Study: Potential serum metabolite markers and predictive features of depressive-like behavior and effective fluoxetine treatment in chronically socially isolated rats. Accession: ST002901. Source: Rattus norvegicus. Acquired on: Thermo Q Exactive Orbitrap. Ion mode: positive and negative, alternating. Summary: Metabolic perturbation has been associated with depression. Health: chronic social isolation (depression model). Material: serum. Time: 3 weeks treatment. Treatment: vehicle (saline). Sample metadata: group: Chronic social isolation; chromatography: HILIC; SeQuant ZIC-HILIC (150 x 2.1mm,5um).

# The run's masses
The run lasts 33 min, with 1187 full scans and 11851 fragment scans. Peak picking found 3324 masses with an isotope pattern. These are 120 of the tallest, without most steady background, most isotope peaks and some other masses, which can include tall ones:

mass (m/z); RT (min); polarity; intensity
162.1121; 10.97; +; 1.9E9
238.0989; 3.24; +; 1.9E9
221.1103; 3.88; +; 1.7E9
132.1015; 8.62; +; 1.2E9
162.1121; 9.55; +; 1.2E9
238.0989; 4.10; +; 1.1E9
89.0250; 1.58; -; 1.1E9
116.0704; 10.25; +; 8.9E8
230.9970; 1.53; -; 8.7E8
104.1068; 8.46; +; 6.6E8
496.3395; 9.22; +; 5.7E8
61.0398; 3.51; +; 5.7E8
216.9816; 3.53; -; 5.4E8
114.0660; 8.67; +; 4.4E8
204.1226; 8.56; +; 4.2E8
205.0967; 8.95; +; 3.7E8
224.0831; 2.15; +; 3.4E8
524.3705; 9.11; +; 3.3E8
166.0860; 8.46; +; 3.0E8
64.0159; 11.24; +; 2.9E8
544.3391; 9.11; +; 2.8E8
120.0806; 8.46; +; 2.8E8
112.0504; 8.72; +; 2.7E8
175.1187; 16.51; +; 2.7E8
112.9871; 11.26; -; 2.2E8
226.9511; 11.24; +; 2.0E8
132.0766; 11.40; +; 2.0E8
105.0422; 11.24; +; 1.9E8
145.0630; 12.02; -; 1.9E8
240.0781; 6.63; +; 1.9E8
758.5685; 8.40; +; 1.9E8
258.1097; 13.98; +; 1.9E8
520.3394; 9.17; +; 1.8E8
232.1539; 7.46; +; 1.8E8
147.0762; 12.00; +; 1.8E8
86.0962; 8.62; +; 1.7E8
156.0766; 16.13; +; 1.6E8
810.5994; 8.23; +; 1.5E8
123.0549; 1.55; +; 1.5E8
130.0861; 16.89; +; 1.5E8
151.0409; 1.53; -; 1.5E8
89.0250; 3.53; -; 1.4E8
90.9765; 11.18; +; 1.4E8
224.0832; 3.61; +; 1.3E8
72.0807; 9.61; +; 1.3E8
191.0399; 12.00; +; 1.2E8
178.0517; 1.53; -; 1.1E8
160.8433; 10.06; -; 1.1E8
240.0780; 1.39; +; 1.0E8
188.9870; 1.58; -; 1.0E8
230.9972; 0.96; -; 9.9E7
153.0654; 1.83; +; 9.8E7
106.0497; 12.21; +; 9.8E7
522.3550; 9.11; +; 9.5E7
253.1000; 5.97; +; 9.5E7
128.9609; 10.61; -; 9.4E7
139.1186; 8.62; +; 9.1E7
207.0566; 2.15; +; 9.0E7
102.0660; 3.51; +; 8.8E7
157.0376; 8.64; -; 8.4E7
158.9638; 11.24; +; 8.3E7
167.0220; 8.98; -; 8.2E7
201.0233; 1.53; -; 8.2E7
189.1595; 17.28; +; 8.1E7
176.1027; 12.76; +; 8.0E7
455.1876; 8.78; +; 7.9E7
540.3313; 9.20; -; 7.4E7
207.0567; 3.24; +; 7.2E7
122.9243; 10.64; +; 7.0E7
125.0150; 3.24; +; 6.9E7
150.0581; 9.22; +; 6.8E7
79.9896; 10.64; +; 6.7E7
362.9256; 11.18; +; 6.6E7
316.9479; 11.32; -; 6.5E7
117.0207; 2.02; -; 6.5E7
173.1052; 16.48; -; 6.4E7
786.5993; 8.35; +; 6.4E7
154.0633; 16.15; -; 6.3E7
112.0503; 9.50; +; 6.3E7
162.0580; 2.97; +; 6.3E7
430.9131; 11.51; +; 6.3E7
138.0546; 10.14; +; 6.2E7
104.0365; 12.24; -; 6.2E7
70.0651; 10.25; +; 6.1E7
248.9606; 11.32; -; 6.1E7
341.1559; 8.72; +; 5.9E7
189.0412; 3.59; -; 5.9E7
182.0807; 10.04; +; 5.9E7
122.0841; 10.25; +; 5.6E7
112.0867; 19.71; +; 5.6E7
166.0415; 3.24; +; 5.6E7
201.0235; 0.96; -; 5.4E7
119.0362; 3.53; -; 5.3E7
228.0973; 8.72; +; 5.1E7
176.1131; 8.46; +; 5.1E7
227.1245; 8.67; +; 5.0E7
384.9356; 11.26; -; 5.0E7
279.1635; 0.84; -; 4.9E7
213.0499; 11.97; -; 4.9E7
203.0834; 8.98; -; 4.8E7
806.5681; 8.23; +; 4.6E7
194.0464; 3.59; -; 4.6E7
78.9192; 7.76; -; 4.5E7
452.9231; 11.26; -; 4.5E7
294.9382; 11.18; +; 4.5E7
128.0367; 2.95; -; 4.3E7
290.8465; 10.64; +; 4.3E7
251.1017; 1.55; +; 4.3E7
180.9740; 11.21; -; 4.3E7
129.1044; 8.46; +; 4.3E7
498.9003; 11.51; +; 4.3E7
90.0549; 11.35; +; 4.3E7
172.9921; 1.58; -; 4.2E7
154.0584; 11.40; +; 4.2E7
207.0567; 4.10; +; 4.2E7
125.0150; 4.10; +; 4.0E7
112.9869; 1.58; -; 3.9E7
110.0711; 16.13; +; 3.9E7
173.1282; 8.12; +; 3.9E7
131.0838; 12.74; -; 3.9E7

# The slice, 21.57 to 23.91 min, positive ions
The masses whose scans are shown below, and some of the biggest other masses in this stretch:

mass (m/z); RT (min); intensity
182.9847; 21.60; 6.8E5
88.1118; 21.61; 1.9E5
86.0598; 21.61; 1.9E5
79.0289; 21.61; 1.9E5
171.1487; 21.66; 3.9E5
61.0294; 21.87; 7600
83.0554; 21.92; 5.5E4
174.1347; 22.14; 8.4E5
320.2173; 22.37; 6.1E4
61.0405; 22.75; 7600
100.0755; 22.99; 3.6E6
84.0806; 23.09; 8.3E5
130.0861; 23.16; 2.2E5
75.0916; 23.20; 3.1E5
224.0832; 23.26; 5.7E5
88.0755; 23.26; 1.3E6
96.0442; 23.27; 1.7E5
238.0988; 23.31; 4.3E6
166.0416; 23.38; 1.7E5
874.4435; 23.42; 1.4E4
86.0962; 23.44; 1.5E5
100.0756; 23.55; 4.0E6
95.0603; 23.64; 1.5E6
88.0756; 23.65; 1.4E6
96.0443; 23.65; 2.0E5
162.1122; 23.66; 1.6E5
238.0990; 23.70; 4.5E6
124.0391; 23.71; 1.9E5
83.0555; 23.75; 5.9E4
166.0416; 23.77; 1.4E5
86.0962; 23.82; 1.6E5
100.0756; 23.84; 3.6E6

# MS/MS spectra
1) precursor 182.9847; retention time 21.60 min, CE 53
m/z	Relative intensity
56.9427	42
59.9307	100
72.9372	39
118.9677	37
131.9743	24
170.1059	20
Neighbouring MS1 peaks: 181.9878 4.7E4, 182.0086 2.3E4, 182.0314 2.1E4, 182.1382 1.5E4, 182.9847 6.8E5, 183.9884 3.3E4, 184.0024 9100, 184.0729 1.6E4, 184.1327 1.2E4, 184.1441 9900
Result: Reads as inorganic or metal-containing ion. Confidence 0.80.

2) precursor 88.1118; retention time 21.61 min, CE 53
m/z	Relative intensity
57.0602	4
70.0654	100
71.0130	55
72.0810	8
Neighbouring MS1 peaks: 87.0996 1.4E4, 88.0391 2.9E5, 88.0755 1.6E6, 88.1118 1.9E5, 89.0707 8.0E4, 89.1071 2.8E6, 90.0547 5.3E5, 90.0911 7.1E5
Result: Ion formula C5H14N+; adduct and structure open. The spectrum may be mixed.

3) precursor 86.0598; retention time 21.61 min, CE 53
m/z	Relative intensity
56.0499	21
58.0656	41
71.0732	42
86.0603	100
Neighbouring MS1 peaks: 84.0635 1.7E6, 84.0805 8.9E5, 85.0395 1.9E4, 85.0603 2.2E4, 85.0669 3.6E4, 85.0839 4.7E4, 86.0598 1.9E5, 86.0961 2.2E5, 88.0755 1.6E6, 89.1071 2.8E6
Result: Neutral losses: CO to 58.0656, CH2O to 56.0499. Likely formula C4H7NO ([M+H]+, ion C4H8NO+). Confidence 0.88. The spectrum may be mixed.
Structure candidates for C4H7NO [M+H]+, most likely first:
13% 2-Pyrrolidinone, OC1=NCCC1
4% 1-(aziridin-1-yl)ethanone, CC(=O)N1CC1
83% none of these

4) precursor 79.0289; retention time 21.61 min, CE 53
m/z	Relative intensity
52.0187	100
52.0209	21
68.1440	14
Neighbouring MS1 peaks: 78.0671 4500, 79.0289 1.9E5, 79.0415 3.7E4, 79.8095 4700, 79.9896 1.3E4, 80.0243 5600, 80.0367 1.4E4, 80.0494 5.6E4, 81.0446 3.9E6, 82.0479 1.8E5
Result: Neutral losses: HCN to 52.0187. Likely formula C4H2N2 ([M+H]+, ion C4H3N2+). Confidence 0.76.

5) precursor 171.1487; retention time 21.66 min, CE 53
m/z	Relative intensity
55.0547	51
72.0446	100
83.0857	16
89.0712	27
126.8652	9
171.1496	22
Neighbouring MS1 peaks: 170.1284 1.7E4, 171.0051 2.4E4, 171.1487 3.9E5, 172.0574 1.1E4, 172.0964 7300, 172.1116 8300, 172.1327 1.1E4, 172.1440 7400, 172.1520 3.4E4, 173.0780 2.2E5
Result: Fragment formulas: 89.0712 C3H9N2O+, 83.0857 C6H11+, 72.0446 C3H6NO+, 55.0547 C4H7+. [M+H]+ of C9H18N2O; best candidate, uncertain: 3-Cyclohexyl-1,1-dimethylurea, CN(C)C(=O)NC1CCCCC1. Confidence 0.52.
Structure candidates for C9H18N2O [M+H]+, most likely first:
52% 3-Cyclohexyl-1,1-dimethylurea, CN(C)C(=O)NC1CCCCC1
48% none of these

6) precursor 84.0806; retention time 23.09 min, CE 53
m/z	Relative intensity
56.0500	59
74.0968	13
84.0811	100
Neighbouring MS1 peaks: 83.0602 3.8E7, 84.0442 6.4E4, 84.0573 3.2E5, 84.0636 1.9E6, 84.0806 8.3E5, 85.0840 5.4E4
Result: Ion formula C5H10N+; adduct and structure open. Confidence 1.00.
Structure candidates for C5H11NO [M+H-H2O]+, most likely first:
17% N-Butylformamide, CCCCNC=O
3% Diethylformamide, CCN(C=O)CC
80% none of these

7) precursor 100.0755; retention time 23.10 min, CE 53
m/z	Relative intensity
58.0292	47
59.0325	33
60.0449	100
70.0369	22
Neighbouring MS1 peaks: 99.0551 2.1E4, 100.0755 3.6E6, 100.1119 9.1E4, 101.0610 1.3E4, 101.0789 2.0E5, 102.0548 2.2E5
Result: Ion formula C5H10NO+; adduct and structure open. Confidence 1.00.

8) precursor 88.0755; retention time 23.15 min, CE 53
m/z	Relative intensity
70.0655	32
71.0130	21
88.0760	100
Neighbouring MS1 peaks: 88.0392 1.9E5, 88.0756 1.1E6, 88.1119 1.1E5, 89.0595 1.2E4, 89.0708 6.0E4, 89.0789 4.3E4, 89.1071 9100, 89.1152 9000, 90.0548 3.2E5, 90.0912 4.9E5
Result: Likely formula C4H9NO ([M+H]+, ion C4H10NO+). Confidence 0.93.
Structure candidates for C4H9NO [M+H]+, most likely first:
17% 2-(1-Aziridinyl)ethanol, OCCN1CC1
6% pyrrolidin-3-ol, OC1CCNC1
6% Morpholine, C1COCCN1
4% 3-aminobutan-2-one, CC(=O)C(C)N
67% none of these

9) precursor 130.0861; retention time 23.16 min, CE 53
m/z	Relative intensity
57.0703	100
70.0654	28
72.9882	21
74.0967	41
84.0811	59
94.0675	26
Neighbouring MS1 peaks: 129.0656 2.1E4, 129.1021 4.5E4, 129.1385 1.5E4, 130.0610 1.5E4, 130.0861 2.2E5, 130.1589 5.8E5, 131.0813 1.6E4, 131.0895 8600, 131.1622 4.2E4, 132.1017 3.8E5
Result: Likely formula C6H11NO2 ([M+H]+, ion C6H12NO2+). Confidence 0.91.
Structure candidates for C6H11NO2 [M+H]+, most likely first:
4% 2-iminohexanoic acid, CCCCC(=N)C(=O)O
4% 2-imino-3-methylpentanoic acid, CCC(C)C(=N)C(=O)O
3% Pipecolic acid, O=C(O)C1CCCCN1
89% none of these

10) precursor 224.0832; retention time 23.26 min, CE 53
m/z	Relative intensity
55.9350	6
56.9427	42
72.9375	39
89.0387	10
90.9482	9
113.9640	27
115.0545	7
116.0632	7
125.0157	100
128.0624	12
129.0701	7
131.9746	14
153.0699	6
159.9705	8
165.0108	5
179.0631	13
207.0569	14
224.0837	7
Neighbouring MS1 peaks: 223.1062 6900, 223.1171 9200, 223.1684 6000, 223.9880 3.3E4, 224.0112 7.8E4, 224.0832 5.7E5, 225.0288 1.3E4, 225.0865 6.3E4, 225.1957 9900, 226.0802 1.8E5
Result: Ion formula C12H15ClNO+; adduct and structure open. Confidence 1.00. Class: Benzene and substituted derivatives.

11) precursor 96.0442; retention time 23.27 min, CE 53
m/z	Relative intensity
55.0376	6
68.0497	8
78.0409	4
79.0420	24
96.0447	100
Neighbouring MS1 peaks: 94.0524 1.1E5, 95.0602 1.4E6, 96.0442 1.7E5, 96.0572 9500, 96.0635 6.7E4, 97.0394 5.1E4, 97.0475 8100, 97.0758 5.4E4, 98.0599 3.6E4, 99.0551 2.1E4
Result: Ion formula C5H6NO+; adduct and structure open. Possibly formed in the source. Confidence 1.00.

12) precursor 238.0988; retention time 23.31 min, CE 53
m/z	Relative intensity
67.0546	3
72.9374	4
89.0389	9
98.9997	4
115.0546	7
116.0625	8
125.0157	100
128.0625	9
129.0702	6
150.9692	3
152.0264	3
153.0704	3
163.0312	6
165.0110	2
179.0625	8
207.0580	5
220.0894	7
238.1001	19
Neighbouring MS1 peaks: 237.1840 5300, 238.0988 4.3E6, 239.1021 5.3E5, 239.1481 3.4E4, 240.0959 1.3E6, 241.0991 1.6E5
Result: [M+H]+, C13H16ClNO, CNC1(c2ccccc2Cl)CCCCC1=O, Ketamine [level 2] A positional isomer or stereoisomer could give the same spectrum. Class: Benzenoids > Benzene and substituted derivatives.

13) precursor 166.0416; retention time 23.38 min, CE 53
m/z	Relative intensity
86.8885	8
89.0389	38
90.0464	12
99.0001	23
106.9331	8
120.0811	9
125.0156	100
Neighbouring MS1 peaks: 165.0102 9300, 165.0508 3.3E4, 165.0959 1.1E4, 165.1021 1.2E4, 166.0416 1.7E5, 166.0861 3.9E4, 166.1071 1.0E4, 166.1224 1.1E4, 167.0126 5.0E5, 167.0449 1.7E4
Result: Ion formula C9H9ClN+; adduct and structure open. Confidence 0.99. Class: Benzene and substituted derivatives.

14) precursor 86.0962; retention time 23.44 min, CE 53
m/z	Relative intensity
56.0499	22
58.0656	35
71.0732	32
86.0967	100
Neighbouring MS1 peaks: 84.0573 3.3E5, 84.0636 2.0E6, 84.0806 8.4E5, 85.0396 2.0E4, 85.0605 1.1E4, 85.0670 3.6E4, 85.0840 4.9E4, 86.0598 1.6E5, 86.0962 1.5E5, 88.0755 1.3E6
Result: Ion formula C5H12N+; adduct and structure open. Confidence 1.00. Class: Organonitrogen compounds.

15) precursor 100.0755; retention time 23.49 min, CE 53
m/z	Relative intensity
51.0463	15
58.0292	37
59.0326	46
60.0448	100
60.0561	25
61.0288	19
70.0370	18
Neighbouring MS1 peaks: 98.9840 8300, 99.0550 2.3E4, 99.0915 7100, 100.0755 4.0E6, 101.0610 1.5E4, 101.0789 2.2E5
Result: Fragment formulas: 60.0448 C2H6NO+, 58.0292 C2H4NO+. Ion formula C5H10NO+; adduct and structure open. Confidence 1.00.

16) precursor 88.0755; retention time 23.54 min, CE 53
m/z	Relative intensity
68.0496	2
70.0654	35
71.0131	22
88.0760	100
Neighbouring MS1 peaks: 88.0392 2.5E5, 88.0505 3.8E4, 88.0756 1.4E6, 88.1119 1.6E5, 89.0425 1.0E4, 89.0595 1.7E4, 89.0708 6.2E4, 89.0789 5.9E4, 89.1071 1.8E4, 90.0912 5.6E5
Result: Likely formula C4H9NO ([M+H]+, ion C4H10NO+). Confidence 0.93.
Structure candidates for C4H9NO [M+H]+, most likely first:
17% 2-(1-Aziridinyl)ethanol, OCCN1CC1
6% pyrrolidin-3-ol, OC1CCNC1
6% Morpholine, C1COCCN1
4% 3-aminobutan-2-one, CC(=O)C(C)N
67% none of these

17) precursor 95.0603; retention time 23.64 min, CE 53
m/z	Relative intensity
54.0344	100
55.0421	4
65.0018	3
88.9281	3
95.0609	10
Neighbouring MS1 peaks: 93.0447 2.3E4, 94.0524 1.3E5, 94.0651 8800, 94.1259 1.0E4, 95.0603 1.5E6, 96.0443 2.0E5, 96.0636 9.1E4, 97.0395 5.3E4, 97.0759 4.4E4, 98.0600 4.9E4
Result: Ion formula C5H7N2+; adduct and structure open. Confidence 0.98.

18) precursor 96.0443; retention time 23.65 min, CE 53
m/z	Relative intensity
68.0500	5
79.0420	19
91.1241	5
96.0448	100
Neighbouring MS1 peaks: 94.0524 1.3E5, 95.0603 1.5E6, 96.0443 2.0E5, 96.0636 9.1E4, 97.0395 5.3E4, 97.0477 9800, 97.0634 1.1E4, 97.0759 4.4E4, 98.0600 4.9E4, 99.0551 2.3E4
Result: Ion formula C5H6NO+; adduct and structure open. Possibly formed in the source. Confidence 1.00.

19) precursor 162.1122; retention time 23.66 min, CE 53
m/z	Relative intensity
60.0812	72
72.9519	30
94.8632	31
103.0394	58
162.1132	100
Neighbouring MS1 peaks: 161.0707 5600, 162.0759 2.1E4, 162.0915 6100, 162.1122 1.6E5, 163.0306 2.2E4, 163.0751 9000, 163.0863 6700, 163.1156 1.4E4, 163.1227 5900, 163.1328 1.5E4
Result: Fragments: 103.0394 C4H7O3+, 60.0812 C3H10N+. Ion formula C7H16NO3+; adduct and structure open. Confidence 1.00.

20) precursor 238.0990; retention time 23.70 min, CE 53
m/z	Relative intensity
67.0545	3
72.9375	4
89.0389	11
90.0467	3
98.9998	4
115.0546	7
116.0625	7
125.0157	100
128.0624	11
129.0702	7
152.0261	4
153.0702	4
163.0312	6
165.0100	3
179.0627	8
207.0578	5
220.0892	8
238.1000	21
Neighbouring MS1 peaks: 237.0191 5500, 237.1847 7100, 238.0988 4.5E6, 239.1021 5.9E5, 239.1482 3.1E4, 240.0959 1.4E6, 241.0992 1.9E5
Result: Marker ions: 125.0157 chlorobenzyl. C13H16ClNO, seen as [M+H]+. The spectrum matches Ketamine, CNC1(c2ccccc2Cl)CCCCC1=O (MSI level 2). Compound class: Benzene and substituted derivatives.

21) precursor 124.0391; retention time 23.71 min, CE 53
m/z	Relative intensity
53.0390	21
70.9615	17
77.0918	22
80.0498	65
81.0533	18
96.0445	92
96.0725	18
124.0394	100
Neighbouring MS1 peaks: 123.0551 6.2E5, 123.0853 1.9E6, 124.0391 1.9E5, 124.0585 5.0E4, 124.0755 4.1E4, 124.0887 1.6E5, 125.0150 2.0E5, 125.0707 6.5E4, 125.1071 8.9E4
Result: Fragments: 96.0445 C5H6NO+, 80.0498 C5H6N+, 53.0390 C4H5+. Likely formula C6H5NO2 ([M+H]+, ion C6H6NO2+). Confidence 0.93. Class: Pyridines and derivatives.
Structure candidates for C6H5NO2 [M+H]+, most likely first:
31% nicotinic acid, O=C(O)c1cccnc1
18% Isonicotinic acid, O=C(O)c1ccncc1
51% none of these

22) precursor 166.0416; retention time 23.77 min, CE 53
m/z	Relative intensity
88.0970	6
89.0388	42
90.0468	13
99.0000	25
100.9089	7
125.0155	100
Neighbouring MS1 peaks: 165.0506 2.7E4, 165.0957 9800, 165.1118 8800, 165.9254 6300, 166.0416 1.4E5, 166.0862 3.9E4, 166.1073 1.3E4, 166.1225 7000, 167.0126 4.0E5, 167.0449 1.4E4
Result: Ion formula C9H9ClN+; adduct and structure open. Confidence 0.99. Class: Benzene and substituted derivatives.

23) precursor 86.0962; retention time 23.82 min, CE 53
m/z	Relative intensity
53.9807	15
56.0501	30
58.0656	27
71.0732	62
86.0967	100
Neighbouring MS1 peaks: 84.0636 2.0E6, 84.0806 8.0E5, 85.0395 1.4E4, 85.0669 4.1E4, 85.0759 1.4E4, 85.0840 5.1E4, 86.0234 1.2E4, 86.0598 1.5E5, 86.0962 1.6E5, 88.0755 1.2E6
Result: Ion formula C5H12N+; adduct and structure open. Confidence 1.00. Class: Organonitrogen compounds.

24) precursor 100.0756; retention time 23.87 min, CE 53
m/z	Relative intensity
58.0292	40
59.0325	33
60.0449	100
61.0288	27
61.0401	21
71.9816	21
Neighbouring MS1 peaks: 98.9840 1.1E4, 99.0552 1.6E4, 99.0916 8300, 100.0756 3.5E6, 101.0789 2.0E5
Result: Fragments: 60.0449 C2H6NO+, 58.0292 C2H4NO+. Ion formula C5H10NO+; adduct and structure open. Confidence 1.00.

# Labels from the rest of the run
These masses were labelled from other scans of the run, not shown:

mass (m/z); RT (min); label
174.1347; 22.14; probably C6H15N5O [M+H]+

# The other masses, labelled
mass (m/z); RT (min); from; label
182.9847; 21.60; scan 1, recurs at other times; probably an inorganic or metal-containing ion (perhaps background, or a peak's tail)
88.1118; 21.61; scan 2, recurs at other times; probably C5H14N+ (the spectrum may be mixed) (perhaps background, or a peak's tail)
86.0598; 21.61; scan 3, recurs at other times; probably C4H7NO [M+H]+ (the spectrum may be mixed) (perhaps background, or a peak's tail)
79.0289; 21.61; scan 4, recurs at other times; probably C4H2N2 [M+H]+ (perhaps background, or a peak's tail)
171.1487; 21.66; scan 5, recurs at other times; tentatively 3-Cyclohexyl-1,1-dimethylurea, C9H18N2O [M+H]+ (perhaps background, or a peak's tail)
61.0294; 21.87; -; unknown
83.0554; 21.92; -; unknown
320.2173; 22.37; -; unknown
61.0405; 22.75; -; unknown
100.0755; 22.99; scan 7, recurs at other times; C5H10NO+ (perhaps background, or a peak's tail)
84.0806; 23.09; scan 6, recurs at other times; C5H10N+ (perhaps background, or a peak's tail)
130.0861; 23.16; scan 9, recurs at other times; probably C6H11NO2 [M+H]+ (perhaps background, or a peak's tail)
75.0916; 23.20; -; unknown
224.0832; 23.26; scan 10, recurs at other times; C12H15ClNO+ (perhaps background, or a peak's tail)
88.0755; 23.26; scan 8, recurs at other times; probably C4H9NO [M+H]+ (perhaps background, or a peak's tail)
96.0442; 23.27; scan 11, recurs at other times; C5H6NO+ (perhaps background, or a peak's tail)
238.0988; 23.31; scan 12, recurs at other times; putatively Ketamine, C13H16ClNO [M+H]+ (perhaps background, or a peak's tail)
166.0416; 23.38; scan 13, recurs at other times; C9H9ClN+ (perhaps background, or a peak's tail)
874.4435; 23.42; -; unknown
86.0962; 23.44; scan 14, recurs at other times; C5H12N+ (perhaps background, or a peak's tail)
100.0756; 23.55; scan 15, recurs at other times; C5H10NO+ (perhaps background, or a peak's tail)
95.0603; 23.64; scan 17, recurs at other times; C5H7N2+ (perhaps background, or a peak's tail)
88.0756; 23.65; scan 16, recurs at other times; probably C4H9NO [M+H]+ (perhaps background, or a peak's tail)
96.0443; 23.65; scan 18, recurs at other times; C5H6NO+ (perhaps background, or a peak's tail)
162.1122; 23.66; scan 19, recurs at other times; C7H16NO3+ (perhaps background, or a peak's tail)
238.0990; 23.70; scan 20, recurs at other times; putatively Ketamine, C13H16ClNO [M+H]+ (perhaps background, or a peak's tail)
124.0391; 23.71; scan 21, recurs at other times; probably C6H5NO2 [M+H]+ (perhaps background, or a peak's tail)
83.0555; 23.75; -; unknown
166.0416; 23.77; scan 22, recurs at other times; C9H9ClN+ (perhaps background, or a peak's tail)
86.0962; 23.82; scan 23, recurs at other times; C5H12N+ (perhaps background, or a peak's tail)
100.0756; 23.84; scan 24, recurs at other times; C5H10NO+ (perhaps background, or a peak's tail)